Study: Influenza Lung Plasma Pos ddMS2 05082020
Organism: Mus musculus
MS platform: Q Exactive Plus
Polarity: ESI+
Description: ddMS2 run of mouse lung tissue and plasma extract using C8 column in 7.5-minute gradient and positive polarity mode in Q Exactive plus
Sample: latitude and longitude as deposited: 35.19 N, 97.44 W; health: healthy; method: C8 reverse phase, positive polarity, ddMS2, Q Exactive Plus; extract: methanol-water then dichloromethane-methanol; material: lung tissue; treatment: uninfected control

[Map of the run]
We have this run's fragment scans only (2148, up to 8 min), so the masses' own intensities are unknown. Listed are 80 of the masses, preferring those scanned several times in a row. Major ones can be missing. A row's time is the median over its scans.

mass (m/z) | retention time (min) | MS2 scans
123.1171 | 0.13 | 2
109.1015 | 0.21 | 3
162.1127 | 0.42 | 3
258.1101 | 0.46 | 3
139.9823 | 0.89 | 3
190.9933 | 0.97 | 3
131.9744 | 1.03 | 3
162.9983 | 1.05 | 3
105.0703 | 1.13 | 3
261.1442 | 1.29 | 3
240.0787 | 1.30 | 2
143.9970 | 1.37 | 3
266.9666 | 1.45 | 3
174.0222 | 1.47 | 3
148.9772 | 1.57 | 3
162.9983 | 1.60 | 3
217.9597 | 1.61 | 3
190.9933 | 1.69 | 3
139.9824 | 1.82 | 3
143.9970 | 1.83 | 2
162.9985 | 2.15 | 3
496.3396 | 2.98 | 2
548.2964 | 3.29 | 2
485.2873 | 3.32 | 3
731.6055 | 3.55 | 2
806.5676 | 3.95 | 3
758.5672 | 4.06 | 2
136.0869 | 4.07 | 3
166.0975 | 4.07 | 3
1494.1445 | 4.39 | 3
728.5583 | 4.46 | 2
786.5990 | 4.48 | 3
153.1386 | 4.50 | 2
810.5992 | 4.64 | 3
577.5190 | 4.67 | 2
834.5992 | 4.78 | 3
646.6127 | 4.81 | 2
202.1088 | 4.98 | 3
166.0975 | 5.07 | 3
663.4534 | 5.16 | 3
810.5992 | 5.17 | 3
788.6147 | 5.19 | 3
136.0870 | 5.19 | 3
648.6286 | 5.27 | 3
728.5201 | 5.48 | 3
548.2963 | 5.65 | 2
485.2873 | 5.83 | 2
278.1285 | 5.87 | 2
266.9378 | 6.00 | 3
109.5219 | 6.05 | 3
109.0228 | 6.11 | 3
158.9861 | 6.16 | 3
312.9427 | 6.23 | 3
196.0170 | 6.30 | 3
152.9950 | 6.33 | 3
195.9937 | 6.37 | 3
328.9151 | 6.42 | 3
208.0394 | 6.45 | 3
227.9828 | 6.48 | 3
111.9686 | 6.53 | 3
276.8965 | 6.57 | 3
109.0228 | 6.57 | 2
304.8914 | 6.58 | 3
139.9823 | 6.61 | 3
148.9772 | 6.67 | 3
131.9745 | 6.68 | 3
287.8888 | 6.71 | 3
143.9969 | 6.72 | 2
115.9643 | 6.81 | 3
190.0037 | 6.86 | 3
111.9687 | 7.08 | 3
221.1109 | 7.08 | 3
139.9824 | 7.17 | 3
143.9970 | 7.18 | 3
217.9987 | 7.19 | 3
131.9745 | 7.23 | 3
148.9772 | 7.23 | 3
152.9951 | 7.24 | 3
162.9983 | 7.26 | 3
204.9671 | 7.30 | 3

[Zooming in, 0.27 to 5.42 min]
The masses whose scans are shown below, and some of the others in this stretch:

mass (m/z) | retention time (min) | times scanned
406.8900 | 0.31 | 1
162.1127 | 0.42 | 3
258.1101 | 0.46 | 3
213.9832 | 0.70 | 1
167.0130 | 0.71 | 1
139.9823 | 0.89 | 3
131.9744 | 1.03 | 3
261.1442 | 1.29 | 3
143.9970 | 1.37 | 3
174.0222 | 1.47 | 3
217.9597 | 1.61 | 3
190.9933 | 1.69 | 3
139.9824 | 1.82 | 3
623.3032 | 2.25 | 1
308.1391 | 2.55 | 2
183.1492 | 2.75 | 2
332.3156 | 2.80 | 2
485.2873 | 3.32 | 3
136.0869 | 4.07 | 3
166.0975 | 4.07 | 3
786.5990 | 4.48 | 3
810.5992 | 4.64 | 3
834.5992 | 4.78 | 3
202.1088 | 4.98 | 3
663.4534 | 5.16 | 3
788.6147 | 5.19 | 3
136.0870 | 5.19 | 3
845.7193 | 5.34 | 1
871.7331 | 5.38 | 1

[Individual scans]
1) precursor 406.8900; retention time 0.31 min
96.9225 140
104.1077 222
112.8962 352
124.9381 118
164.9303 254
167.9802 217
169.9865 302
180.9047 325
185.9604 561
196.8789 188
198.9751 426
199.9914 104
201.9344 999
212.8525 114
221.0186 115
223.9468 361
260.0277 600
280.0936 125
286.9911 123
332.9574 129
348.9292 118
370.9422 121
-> Likely inorganic or metal-containing ion.

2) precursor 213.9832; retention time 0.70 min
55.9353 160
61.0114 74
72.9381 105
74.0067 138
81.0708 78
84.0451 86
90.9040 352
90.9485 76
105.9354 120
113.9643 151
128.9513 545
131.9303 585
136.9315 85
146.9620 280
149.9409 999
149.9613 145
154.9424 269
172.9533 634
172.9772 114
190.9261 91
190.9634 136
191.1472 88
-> Likely inorganic or metal-containing ion.

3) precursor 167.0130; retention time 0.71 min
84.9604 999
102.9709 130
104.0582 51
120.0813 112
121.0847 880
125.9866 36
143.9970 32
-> Likely inorganic or metal-containing ion. This scan alone may not settle the call.

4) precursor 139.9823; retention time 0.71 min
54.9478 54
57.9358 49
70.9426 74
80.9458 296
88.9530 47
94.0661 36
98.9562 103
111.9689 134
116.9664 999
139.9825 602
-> Likely inorganic or metal-containing ion.

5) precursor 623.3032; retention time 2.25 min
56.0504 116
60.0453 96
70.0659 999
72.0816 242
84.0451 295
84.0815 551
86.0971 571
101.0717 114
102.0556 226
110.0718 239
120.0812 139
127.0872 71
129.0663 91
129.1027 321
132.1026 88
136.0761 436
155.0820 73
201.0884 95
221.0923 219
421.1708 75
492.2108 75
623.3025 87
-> Low-mass fragments fit 132.1026 C6H14NO2+, 129.0663 C5H9N2O2+, 127.0872 C6H11N2O+, 120.0812 C8H10N+, 110.0718 C5H8N3+, 102.0556 C4H8NO2+, 101.0717 C4H9N2O+, 86.0971 C5H12N+, 84.0815 C5H10N+, 84.0451 C4H6NO+, 72.0816 C4H10N+, 70.0659 C4H8N+, 60.0453 C2H6NO+, 56.0504 C3H6N+. Commonly read as 110.0718 (histidine immonium), 86.0971 (leucine or isoleucine immonium), 84.0815 (lysine or pipecolate immonium), though other structures fit. Formula candidates: C27H47N2O14+, score 0.10. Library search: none.

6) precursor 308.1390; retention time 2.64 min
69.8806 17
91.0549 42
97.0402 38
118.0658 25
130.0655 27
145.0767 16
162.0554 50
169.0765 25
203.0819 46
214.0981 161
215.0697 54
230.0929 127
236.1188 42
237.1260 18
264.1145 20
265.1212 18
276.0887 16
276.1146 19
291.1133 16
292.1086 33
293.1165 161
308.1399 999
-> Ion C18H18N3O2+, likely [M+H]+ of C18H17N3O2; structure open.
Peak formulas, by exact mass:
  91.0549: C7H7+
  97.0402: C4H5N2O+
  118.0658: C8H8N+
  130.0655: C9H8N+
  145.0767: C9H9N2+
  162.0554: C9H8NO2+
  169.0765: C11H9N2+
  203.0819: C11H11N2O2+
  214.0981: C12H12N3O+ (loss of C6H6O)
  215.0697: C11H9N3O2+•
  230.0929: C12H12N3O2+ (loss of C6H6)
  236.1188: C15H14N3+ (loss of C3H4O2)
  264.1145: C16H14N3O+ (loss of C2H4O)
  276.1146: C17H14N3O+ (loss of CH4O)
  291.1133: C18H15N2O2+ (loss of NH3)
  292.1086: C17H14N3O2+ (loss of CH4)
  293.1165: C17H15N3O2+•
  308.1399: precursor

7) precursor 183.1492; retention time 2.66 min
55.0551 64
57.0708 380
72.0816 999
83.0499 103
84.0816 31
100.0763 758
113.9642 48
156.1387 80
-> The ion is C10H19N2O+.
Peak formulas, by exact mass:
  55.0551: C4H7+
  57.0708: C4H9+
  72.0816: C4H10N+
  83.0499: C5H7O+
  100.0763: C5H10NO+ (loss of C5H9N)
  156.1387: C9H18NO+ (loss of HCN)

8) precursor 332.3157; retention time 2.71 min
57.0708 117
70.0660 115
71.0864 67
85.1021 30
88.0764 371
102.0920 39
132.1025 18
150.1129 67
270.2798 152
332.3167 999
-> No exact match. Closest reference: 2,2'-(Tetradecylimino)diethanol, CCCCCCCCCCCCCCN(CCO)CCO ([M+H]+ 302.3054), shifted by +30.0106 (+CH2O). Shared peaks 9, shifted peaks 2. Ion C19H42NO3+, neutral C19H41NO3. The formula is firmer than the structure.
Peak formulas, by exact mass:
  57.0708: C4H9+
  70.0660: C4H8N+
  71.0864: C5H11+
  85.1021: C6H13+
  88.0764: C4H10NO+
  102.0920: C5H12NO+
  132.1025: C6H14NO2+
  270.2798: C17H36NO+ (loss of C2H6O2)
  332.3167: precursor

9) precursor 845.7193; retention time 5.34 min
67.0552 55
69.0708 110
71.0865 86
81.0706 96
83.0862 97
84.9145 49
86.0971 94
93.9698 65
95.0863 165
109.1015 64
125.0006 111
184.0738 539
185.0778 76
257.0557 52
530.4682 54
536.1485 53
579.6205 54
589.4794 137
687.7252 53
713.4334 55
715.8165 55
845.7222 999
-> Low-mass fragments fit 109.1015 C8H13+, 95.0863 C7H11+, 86.0971 C5H12N+, 83.0862 C6H11+, 81.0706 C6H9+, 71.0865 C5H11+, 69.0708 C5H9+, 67.0552 C5H7+. No confident formula. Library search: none.

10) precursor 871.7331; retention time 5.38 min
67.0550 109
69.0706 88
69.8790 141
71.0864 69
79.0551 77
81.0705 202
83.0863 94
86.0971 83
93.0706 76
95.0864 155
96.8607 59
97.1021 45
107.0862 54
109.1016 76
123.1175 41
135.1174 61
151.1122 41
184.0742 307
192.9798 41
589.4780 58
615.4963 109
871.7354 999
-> Low-mass fragments fit 135.1174 C10H15+, 123.1175 C9H15+, 109.1016 C8H13+, 107.0862 C8H11+, 97.1021 C7H13+, 95.0864 C7H11+, 93.0706 C7H9+, 86.0971 C5H12N+, 83.0863 C6H11+, 81.0705 C6H9+, 79.0551 C6H7+, 71.0864 C5H11+, 69.0706 C5H9+, 67.0550 C5H7+. No confident formula. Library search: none.

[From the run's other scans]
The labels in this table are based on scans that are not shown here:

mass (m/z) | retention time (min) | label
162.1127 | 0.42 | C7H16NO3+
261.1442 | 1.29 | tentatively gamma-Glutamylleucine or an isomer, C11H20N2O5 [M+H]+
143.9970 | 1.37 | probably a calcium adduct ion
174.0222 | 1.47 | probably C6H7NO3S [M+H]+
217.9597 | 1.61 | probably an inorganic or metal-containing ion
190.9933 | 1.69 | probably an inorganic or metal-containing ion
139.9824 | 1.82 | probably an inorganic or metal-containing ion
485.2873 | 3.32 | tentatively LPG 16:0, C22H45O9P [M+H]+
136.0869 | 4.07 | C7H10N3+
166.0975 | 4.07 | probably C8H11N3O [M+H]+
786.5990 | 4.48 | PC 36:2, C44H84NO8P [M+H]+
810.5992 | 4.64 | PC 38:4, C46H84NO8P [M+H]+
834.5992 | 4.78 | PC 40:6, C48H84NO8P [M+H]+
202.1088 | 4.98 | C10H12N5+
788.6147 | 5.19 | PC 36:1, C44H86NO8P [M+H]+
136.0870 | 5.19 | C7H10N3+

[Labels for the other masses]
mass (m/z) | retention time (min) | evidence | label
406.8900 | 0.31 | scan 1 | probably an inorganic or metal-containing ion
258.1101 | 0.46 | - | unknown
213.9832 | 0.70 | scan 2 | probably an inorganic or metal-containing ion
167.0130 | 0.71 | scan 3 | probably an inorganic or metal-containing ion
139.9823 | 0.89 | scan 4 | probably an inorganic or metal-containing ion
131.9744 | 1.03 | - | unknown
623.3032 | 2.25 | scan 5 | unknown
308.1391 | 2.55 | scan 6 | probably C18H17N3O2 [M+H]+
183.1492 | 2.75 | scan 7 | C10H19N2O+
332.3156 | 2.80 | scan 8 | probably C19H41NO3 [M+H]+
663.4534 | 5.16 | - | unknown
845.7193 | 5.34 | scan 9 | unknown
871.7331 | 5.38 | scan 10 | unknown